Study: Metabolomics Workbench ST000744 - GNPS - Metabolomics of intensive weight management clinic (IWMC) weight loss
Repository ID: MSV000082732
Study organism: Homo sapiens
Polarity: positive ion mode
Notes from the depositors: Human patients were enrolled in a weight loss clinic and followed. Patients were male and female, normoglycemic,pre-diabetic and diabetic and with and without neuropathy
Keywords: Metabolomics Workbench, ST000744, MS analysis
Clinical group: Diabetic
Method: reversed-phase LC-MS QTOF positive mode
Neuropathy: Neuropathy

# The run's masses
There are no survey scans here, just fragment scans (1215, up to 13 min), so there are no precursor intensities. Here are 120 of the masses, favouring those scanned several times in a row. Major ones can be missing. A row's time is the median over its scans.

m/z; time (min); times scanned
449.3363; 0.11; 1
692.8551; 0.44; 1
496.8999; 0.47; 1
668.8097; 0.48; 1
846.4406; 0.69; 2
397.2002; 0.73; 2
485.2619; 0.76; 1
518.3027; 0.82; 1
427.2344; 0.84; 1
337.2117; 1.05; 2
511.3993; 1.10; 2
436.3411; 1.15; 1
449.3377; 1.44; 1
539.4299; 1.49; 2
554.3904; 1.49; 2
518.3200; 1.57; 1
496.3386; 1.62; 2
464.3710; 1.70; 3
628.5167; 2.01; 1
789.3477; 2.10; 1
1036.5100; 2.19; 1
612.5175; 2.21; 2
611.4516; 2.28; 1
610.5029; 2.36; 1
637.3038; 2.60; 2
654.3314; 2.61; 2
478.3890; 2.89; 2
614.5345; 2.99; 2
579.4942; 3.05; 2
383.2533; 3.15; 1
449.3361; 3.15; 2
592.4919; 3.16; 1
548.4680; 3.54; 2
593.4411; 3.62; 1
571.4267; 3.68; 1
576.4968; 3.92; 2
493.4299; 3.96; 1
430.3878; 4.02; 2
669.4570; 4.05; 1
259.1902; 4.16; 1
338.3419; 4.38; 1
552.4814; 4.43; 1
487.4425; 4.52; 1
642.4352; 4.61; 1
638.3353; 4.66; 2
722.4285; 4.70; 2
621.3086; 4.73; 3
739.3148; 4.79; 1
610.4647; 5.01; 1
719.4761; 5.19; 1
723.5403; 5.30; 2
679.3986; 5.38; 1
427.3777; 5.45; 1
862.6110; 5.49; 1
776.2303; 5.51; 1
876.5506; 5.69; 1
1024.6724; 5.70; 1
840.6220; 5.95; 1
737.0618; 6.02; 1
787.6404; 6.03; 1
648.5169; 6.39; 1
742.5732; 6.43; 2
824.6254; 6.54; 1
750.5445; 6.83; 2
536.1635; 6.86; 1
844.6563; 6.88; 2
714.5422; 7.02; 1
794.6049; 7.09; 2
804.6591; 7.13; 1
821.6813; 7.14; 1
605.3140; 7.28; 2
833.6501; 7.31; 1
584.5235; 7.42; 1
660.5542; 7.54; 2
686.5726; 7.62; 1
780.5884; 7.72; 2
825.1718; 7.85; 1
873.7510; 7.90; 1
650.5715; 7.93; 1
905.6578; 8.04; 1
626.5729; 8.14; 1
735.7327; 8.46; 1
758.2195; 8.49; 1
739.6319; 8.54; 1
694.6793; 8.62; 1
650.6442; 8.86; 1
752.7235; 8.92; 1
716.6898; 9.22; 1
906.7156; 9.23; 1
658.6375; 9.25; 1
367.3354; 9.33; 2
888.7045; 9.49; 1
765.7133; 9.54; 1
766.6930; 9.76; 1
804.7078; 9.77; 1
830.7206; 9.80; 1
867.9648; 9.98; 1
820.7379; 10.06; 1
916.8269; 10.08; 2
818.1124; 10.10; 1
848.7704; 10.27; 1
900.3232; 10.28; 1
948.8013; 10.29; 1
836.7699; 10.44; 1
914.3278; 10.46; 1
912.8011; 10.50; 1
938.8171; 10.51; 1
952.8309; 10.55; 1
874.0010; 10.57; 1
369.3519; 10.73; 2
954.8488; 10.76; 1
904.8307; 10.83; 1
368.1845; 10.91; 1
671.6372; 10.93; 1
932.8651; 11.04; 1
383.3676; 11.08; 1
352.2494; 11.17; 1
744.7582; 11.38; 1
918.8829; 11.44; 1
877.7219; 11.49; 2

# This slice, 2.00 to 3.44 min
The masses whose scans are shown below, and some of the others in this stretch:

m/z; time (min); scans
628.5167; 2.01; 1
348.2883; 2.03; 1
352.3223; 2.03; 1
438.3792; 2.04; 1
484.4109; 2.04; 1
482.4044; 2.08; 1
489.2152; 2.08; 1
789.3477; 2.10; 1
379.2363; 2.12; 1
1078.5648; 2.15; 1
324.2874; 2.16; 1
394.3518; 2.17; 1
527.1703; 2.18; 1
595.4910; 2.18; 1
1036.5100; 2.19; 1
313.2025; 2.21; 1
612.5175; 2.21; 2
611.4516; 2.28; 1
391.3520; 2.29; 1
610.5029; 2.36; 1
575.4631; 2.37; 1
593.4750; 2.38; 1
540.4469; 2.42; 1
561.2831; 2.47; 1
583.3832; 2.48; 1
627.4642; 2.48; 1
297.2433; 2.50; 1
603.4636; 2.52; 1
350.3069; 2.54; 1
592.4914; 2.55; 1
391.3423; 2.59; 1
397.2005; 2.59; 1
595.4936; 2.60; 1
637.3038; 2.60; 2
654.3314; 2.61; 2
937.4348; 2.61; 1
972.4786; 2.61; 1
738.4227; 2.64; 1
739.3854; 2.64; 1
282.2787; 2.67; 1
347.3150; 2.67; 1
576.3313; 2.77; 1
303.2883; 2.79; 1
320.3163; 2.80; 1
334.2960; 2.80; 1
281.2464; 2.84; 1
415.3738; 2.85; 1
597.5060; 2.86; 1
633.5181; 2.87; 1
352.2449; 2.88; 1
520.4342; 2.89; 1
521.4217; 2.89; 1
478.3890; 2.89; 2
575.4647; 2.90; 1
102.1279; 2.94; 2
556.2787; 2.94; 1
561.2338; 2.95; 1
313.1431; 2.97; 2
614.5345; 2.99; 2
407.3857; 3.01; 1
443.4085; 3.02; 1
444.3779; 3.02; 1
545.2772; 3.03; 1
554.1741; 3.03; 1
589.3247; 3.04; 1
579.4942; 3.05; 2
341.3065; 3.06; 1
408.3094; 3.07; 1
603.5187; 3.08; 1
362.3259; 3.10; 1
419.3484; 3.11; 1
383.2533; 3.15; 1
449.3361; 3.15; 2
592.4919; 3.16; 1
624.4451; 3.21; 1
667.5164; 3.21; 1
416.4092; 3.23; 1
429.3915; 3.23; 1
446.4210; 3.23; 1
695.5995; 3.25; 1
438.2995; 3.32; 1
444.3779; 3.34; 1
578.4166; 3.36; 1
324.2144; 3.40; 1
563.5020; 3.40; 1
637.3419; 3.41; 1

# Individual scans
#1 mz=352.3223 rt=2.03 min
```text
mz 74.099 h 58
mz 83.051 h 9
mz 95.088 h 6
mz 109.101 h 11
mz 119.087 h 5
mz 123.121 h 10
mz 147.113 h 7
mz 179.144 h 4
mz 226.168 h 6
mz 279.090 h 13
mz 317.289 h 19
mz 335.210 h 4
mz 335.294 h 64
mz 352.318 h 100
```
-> Best ion formula, uncertain: C22H42NO2+.

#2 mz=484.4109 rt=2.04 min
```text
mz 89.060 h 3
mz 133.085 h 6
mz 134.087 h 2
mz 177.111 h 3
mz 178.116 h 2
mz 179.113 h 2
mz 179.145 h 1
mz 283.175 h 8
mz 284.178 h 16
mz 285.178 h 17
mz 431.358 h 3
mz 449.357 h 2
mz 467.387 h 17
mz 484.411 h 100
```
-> Best ion formula, uncertain: C25H56NO7+. The selected precursor is its M+2 isotope peak.

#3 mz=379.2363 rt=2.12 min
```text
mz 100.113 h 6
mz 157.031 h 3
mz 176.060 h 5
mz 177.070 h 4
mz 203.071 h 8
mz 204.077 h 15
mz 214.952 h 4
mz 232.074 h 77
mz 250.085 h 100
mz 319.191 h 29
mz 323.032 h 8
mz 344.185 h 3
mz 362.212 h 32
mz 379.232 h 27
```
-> Octocrylene, CCCCC(CC)COC(=O)C(C#N)=C(c1ccccc1)c1ccccc1; C24H27NO2, [M+NH4]+. No standard was run. (p = 0.90). Likely class: Benzene and substituted derivatives.
Peak formulas, by exact mass:
362.212 C24H28NO2+
319.191 C22H25NO+•
250.085 C16H12NO2+
Ranked candidates for C24H27NO2 [M+NH4]+:
Octocrylene, CCCCC(CC)COC(=O)C(C#N)=C(c1ccccc1)c1ccccc1 (90%)
other (10%)

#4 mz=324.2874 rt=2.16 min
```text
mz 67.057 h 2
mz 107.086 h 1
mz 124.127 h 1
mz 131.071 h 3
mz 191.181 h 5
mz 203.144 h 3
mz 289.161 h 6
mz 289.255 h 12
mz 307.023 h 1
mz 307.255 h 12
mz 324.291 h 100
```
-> Best ion formula, uncertain: C20H38NO2+. This scan alone may not settle the call.

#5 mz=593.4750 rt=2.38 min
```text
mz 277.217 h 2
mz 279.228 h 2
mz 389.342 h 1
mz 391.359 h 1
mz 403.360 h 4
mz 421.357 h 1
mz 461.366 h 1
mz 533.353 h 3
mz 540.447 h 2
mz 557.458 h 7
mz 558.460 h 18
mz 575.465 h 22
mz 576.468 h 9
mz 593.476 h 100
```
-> Ion formula C36H65O6+; adduct and structure open. (p = 0.94).
Peak formulas, by exact mass:
593.476 C36H65O6+ (precursor)
575.465 C36H63O5+
558.460 C36H62O4+•
557.458 C36H61O4+
391.359 C26H47O2+
389.342 C26H45O2+
277.217 C18H29O2+

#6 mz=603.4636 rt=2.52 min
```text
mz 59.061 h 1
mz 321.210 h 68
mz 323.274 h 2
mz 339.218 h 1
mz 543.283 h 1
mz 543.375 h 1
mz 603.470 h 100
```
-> Formula candidates: C36H64N2O3P+, score 0.78. If right, neutral C36H63N2O3P, [M+H]+.

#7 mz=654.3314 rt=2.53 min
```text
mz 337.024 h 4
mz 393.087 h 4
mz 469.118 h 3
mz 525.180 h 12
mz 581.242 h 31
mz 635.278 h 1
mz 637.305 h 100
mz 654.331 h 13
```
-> Tentatively CC(C)(C)c1ccc(OP2(=O)OCC3(CO2)COP(=O)(Oc2ccc(C(C)(C)C)cc2C(C)(C)C)OC3)c(C(C)(C)C)c1 (C33H50O8P2, [M+NH4]+). (p = 0.63).
Peak formulas, by exact mass:
654.331 C33H54NO8P2+ (precursor)
637.305 C33H51O8P2+
581.242 C29H43O8P2+
525.180 C25H35O8P2+
393.087 C15H23O8P2+
Ranked candidates for C33H50O8P2 [M+NH4]+:
CC(C)(C)c1ccc(OP2(=O)OCC3(CO2)COP(=O)(Oc2ccc(C(C)(C)C)cc2C(C)(C)C)OC3)c(C(C)(C)C)c1 (63%)
other (37%)

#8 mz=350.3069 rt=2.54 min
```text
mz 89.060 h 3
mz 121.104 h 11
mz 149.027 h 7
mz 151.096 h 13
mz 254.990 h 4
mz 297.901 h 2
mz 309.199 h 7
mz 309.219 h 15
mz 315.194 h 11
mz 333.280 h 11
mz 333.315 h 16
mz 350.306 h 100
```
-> Mass differences fit NH3 to 333.280. Small ions: 89.060 C4H9O2+. Commonly read as 89.060 (polyethylene glycol unit), though other structures fit.

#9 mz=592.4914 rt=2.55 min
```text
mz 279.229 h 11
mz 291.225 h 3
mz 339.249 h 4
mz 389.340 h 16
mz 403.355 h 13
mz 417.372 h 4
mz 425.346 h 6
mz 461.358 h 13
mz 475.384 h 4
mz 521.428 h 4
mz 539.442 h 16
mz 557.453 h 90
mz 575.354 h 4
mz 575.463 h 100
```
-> Ion C36H66NO5+, likely [M+NH4]+ of C36H62O5; structure open. (p = 0.92).
Peak formulas, by exact mass:
575.463 C36H63O5+
557.453 C36H61O4+
539.442 C36H59O3+
403.355 C27H47O2+
389.340 C26H45O2+

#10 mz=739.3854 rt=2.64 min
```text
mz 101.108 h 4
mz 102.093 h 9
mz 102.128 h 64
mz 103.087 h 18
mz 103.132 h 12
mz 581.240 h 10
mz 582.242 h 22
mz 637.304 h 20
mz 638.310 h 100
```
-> Small ions: 103.087 C4H11N2O+, 102.128 C6H16N+.

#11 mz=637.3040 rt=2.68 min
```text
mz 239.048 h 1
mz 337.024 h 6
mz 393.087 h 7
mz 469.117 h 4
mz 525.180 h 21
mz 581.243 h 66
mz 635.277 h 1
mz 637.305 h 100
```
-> Appears at about the same time as scan 7, and together they fit one molecule, C33H50O8P2, as [M+NH4]+ there and [M+H]+ here. That would make the ion C33H51O8P2+.
Peak formulas, by exact mass:
637.305 C33H51O8P2+ (precursor)
581.243 C29H43O8P2+
525.180 C25H35O8P2+
469.117 C21H27O8P2+
393.087 C15H23O8P2+

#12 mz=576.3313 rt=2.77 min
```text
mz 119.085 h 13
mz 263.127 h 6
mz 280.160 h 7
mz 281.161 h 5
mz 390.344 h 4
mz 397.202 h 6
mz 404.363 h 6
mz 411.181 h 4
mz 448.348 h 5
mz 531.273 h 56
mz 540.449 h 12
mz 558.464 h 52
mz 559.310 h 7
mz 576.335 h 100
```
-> Mass differences fit C2H7N to 531.273. Small ions: 119.085 C9H11+.

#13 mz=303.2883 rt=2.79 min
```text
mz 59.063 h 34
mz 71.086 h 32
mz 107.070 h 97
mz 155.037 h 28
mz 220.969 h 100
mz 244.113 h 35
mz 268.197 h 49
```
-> Ion formula C18H39O3+; adduct and structure open. Another ion of the same compound would help confirm this.

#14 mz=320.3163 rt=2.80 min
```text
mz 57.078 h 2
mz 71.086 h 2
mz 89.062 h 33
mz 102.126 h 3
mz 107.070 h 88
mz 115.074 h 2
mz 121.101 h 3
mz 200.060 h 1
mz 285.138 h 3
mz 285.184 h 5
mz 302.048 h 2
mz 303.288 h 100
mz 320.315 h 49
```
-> Tentatively 2-(2-tetradecoxyethoxy)ethanol, CCCCCCCCCCCCCCOCCOCCO or a related isomer (C18H38O3, [M+NH4]+). (p = 0.62).
Peak formulas, by exact mass:
320.315 C18H42NO3+ (precursor)
303.288 C18H39O3+
107.070 C4H11O3+

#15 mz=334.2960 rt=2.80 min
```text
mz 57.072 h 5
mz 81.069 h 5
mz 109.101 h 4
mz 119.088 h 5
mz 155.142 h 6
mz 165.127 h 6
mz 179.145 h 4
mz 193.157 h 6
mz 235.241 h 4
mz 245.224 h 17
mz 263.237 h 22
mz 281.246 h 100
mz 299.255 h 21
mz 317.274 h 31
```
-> [M+NH4]+ of C18H36O4; probably 9,10-Dihydroxystearic acid, CCCCCCCCC(O)C(O)CCCCCCCC(=O)O or a near isomer. (p = 0.72). Likely class: Fatty Acyls.
Peak formulas, by exact mass:
281.246 C18H33O2+
263.237 C18H31O+
165.127 C11H17O+
155.142 C10H19O+
109.101 C8H13+
81.069 C6H9+

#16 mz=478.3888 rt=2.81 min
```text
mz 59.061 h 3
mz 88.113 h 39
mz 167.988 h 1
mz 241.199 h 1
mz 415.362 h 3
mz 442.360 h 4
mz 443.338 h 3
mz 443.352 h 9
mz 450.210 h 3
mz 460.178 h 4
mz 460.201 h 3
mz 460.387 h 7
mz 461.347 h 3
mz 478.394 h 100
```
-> Mass differences fit H2O + NH3 to 443.352. Small ions: 59.061 C2H7N2+.

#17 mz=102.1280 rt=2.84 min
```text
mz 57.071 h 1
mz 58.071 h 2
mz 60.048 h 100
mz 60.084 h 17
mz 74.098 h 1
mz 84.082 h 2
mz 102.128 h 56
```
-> Best ion formula, uncertain: C6H16N+.

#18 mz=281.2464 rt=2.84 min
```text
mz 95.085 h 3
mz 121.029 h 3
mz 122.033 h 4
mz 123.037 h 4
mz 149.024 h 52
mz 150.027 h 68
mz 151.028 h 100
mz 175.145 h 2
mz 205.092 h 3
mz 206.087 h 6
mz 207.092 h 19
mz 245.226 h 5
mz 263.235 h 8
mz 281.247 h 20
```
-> Best ion formula, uncertain: C18H33O2+. May be an in-source fragment. Much of the strong signal is not assigned to this ion.

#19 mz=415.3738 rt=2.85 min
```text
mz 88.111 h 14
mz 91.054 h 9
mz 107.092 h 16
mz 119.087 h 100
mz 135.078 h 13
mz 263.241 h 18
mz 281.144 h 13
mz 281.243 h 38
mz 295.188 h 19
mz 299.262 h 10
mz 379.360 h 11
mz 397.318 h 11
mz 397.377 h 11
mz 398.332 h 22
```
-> Small ions: 91.054 C7H7+.

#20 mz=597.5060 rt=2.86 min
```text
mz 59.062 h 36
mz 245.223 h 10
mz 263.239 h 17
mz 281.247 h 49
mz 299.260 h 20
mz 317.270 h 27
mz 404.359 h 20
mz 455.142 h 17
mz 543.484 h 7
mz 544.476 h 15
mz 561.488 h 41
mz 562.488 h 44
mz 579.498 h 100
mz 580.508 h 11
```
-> Best ion formula, uncertain: C36H69O6+. (p = 0.64).
Peak formulas, by exact mass:
579.498 C36H67O5+
561.488 C36H65O4+
317.270 C18H37O4+
299.260 C18H35O3+
281.247 C18H33O2+

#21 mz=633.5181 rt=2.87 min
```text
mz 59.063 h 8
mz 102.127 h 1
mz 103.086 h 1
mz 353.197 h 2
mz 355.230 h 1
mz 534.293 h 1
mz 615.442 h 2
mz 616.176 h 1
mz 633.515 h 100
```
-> Ion formula C38H69N2O5+; adduct and structure open. Another ion of the same compound would help confirm this.

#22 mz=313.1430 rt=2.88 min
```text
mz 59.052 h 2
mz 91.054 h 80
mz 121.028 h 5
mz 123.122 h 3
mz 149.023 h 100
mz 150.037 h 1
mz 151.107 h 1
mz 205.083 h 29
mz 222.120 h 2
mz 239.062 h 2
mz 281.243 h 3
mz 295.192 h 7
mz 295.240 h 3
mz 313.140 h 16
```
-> [M+H]+ of C19H20O4; probably Benzyl butyl phthalate, CCCCOC(=O)c1ccccc1C(=O)OCc1ccccc1 or a near isomer. (p = 0.81). Likely class: Benzene and substituted derivatives.
Peak formulas, by exact mass:
313.140 C19H21O4+ (precursor)
149.023 C8H5O3+
121.028 C7H5O2+
91.054 C7H7+
Ranked candidates for C19H20O4 [M+H]+:
Benzyl butyl phthalate, CCCCOC(=O)c1ccccc1C(=O)OCc1ccccc1 (45%)
other (55%)

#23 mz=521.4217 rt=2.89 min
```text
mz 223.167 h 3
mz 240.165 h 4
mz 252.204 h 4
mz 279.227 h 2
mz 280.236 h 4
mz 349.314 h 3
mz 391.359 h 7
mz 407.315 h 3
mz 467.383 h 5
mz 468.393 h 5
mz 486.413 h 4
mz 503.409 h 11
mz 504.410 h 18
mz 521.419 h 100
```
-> Mass differences fit H2O to 503.409.

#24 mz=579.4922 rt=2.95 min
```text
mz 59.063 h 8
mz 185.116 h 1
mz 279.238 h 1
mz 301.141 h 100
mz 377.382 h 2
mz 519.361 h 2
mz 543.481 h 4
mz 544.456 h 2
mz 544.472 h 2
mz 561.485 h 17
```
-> Formula candidates: C31H67N2O7+, score 0.16.

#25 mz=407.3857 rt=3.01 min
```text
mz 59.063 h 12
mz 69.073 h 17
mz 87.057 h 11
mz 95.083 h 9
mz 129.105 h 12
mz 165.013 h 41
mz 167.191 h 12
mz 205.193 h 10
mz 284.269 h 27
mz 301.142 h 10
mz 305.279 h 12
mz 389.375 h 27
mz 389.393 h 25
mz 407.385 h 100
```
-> Mass differences fit H2O to 389.375.

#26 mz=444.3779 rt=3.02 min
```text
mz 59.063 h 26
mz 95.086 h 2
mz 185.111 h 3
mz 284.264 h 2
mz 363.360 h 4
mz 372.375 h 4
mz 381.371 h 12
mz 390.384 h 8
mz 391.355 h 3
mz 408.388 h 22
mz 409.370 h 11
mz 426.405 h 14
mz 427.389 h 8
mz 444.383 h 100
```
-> Small ions: 95.086 C7H11+.

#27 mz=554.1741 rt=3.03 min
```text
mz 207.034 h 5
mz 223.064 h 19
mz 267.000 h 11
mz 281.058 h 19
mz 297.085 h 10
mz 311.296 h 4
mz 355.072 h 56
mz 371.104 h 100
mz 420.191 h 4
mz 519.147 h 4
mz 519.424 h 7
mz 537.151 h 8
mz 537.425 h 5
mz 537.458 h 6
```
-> Likely siloxane background ion. (p = 0.95)

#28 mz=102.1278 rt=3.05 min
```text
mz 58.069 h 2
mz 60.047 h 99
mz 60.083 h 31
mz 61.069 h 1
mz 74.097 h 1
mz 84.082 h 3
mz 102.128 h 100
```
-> Best ion formula, uncertain: C6H16N+. Much of the strong signal is not assigned to this ion.

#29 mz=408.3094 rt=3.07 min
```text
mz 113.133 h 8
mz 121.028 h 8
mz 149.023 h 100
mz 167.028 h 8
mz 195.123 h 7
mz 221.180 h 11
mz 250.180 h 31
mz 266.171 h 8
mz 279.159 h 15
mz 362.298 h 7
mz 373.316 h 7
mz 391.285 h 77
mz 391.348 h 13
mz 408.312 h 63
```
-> Ion formula C24H42NO4+; adduct and structure open. (p = 0.99).
Peak formulas, by exact mass:
408.312 C24H42NO4+ (precursor)
391.285 C24H39O4+
279.159 C16H23O4+
250.180 C15H24NO2+
149.023 C8H5O3+
121.028 C7H5O2+
113.133 C8H17+

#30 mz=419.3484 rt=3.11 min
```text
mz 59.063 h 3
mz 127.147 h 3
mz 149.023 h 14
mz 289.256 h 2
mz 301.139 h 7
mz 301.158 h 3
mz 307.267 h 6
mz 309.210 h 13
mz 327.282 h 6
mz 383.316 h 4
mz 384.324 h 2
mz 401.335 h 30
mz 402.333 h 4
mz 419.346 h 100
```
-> Small ions: 127.147 C9H19+.

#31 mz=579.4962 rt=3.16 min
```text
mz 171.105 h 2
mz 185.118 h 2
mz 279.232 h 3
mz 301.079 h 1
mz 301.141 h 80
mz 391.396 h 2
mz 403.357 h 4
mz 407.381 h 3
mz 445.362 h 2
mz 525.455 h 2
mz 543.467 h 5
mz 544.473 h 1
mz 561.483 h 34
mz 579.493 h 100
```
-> Best ion formula, uncertain: C36H67O5+. Another ion of the same compound would help confirm this.

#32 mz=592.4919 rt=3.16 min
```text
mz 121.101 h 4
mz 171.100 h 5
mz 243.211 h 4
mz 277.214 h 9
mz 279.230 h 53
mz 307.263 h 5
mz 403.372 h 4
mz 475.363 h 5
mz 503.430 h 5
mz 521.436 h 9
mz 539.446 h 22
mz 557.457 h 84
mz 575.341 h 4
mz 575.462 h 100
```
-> Ion C36H66NO5+, likely [M+NH4]+ of C36H62O5; structure open. (p = 0.88).
Peak formulas, by exact mass:
557.457 C36H61O4+
539.446 C36H59O3+
521.436 C36H57O2+
307.263 C20H35O2+
279.230 C18H31O2+

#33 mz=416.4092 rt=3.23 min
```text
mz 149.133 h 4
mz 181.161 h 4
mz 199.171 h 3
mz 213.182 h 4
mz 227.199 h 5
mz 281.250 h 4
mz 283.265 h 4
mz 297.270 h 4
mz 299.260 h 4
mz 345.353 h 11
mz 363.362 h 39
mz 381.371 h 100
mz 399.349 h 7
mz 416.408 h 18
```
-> Ion C25H54NO3+, likely [M+NH4]+ of C25H50O3; structure open. (p = 0.95). Likely class: Fatty Acyls.
Peak formulas, by exact mass:
416.408 C25H54NO3+ (precursor)
381.371 C25H49O2+
363.362 C25H47O+
345.353 C25H45+
227.199 C14H27O2+
149.133 C11H17+
Ranked candidates for C25H50O3 [M+NH4]+:
17-hydroxypentacosanoic acid, CCCCCCCCC(O)CCCCCCCCCCCCCCCC(=O)O (7%)
13-hydroxypentacosanoic acid, CCCCCCCCCCCCC(O)CCCCCCCCCCCC(=O)O (in silico) (7%)
16-hydroxypentacosanoic acid, CCCCCCCCCC(O)CCCCCCCCCCCCCCC(=O)O (6%)
18-hydroxypentacosanoic acid, CCCCCCCC(O)CCCCCCCCCCCCCCCCC(=O)O (5%)
15-Hydroxy-pentacosanoic acid, CCCCCCCCCCC(O)CCCCCCCCCCCCCC(=O)O (5%)
other (70%)

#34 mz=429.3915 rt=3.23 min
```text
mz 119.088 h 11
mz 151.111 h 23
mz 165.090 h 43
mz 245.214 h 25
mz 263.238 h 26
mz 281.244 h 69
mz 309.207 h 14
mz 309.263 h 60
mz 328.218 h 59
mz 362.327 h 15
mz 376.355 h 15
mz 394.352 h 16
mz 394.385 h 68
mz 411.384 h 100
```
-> Best ion formula, uncertain: C26H53O4+. Another ion of the same compound would help confirm this.

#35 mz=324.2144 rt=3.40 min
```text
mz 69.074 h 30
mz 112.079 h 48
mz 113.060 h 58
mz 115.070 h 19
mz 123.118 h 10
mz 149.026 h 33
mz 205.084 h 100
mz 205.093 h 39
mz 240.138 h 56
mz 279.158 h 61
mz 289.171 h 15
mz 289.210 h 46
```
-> Small ions: 123.118 C9H15+. Formula candidates: C18H30NO4+, score 0.11.

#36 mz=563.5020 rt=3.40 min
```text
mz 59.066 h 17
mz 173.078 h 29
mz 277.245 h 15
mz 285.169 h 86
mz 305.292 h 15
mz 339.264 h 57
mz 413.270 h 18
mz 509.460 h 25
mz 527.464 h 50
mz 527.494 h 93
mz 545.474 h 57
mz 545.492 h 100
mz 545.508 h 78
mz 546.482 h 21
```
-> Mass differences fit H2O to 545.492.

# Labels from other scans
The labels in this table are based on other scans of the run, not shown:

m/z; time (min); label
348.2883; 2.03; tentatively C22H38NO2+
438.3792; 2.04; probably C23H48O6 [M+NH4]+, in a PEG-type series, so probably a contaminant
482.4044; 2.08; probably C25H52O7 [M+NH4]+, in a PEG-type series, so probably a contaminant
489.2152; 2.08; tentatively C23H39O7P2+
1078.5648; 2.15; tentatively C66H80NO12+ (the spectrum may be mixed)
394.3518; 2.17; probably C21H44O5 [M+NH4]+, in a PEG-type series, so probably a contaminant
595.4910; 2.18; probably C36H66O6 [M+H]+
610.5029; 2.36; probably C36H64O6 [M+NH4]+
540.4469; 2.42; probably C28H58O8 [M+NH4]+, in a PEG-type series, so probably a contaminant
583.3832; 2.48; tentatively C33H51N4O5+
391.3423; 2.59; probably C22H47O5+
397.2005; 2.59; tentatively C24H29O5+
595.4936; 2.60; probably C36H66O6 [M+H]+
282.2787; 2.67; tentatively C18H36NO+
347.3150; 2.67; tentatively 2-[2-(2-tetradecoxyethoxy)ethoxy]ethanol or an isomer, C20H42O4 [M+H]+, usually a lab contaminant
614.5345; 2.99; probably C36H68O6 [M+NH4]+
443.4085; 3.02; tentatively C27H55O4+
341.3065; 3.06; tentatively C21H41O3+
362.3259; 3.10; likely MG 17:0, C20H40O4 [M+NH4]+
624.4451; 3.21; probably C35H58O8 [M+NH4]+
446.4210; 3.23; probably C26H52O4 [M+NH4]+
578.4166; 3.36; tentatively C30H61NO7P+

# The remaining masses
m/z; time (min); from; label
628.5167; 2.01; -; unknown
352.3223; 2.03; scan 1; tentatively C22H42NO2+
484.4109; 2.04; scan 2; perhaps an isotope peak of C25H56NO7+
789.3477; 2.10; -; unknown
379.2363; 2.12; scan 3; Octocrylene, C24H27NO2 [M+NH4]+, usually a lab contaminant
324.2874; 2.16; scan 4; tentatively C20H38NO2+
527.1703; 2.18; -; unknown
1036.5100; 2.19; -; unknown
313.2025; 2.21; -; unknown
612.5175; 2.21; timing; probably [M+NH4]+ of the molecule that gives 595.4910 (C36H66O6)
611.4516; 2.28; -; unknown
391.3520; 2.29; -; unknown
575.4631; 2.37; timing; probably [M+H-H2O]+ of the molecule that gives 610.5029 (C36H64O6)
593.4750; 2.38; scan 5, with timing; probably [M+H]+ of the molecule that gives 610.5029 (C36H64O6)
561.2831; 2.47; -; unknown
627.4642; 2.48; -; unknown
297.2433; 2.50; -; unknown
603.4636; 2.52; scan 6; unknown
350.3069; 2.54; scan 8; unknown
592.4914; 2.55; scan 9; probably C36H62O5 [M+NH4]+
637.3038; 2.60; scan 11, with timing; probably [M+H]+ of the molecule that gives 654.3314 (C33H50O8P2), usually a lab contaminant
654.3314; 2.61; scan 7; tentatively CC(C)(C)c1ccc(OP2(=O)OCC3(CO2)COP(=O)(Oc2ccc(C(C)(C)C)cc2C(C)(C)C)OC3)c(C(C)(C)C)c1, C33H50O8P2 [M+NH4]+, usually a lab contaminant
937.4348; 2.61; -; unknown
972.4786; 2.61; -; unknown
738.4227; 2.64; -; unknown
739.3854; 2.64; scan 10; unknown
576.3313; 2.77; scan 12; unknown
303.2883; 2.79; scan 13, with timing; probably [M+H]+ of the molecule that gives 320.3163 (tentatively 2-(2-tetradecoxyethoxy)ethanol or an isomer), usually a lab contaminant
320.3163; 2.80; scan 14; tentatively 2-(2-tetradecoxyethoxy)ethanol or an isomer, C18H38O3 [M+NH4]+, usually a lab contaminant
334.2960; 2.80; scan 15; likely 9,10-Dihydroxystearic acid or an isomer, C18H36O4 [M+NH4]+
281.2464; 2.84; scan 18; tentatively C18H33O2+ (the spectrum may be mixed)
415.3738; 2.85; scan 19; unknown
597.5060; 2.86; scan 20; tentatively C36H69O6+
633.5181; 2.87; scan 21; probably C38H69N2O5+
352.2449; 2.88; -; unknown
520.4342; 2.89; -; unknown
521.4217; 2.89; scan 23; unknown
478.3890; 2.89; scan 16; unknown
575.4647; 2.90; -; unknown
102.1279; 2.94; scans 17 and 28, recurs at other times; tentatively C6H16N+ (perhaps background, or a peak's tail)
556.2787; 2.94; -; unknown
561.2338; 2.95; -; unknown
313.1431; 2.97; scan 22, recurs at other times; likely Benzyl butyl phthalate or an isomer, C19H20O4 [M+H]+, usually a lab contaminant (perhaps background, or a peak's tail)
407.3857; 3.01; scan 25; unknown
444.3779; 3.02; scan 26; unknown
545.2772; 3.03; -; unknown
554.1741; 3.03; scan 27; probably a siloxane background ion
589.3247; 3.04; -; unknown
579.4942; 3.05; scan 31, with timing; probably [M+H-H2O]+ of the molecule that gives 614.5345 (C36H68O6)
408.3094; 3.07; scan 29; C24H42NO4+
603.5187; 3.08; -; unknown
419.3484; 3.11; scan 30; unknown
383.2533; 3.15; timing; probably [M+K]+ of the molecule that gives 362.3259 (likely MG 17:0)
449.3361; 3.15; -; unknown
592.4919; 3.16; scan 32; probably C36H62O5 [M+NH4]+
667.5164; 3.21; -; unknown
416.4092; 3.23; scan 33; probably C25H50O3 [M+NH4]+
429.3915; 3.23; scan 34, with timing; probably [M+H]+ of the molecule that gives 446.4210 (C26H52O4)
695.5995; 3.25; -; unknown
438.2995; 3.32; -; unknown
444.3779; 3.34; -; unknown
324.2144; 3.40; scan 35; unknown
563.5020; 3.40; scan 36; unknown
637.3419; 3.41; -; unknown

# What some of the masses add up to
- At 2.18 min, 2 masses probably come from one molecule, C36H66O6: 595.4910 [M+H]+ and 612.5175 [M+NH4]+.
- At 2.36 min, 3 masses probably come from one molecule, C36H64O6: 610.5029 [M+NH4]+, 593.4750 [M+H]+ and 575.4631 [M+H-H2O]+.
- At 2.61 min, 2 masses probably come from one molecule, tentatively CC(C)(C)c1ccc(OP2(=O)OCC3(CO2)COP(=O)(Oc2ccc(C(C)(C)C)cc2C(C)(C)C)OC3)c(C(C)(C)C)c1 (C33H50O8P2), usually a lab contaminant: 654.3314 [M+NH4]+ and 637.3038 [M+H]+.
- At 2.80 min, 2 masses probably come from one molecule, tentatively 2-(2-tetradecoxyethoxy)ethanol or an isomer (C18H38O3), usually a lab contaminant: 320.3163 [M+NH4]+ and 303.2883 [M+H]+.
- At 2.99 min, 2 masses probably come from one molecule, C36H68O6: 614.5345 [M+NH4]+ and 579.4942 [M+H-H2O]+.
- At 3.10 min, 2 masses probably come from one molecule, likely MG 17:0 (C20H40O4): 362.3259 [M+NH4]+ and 383.2533 [M+K]+.
- At 3.23 min, 2 masses probably come from one molecule, C26H52O4: 446.4210 [M+NH4]+ and 429.3915 [M+H]+.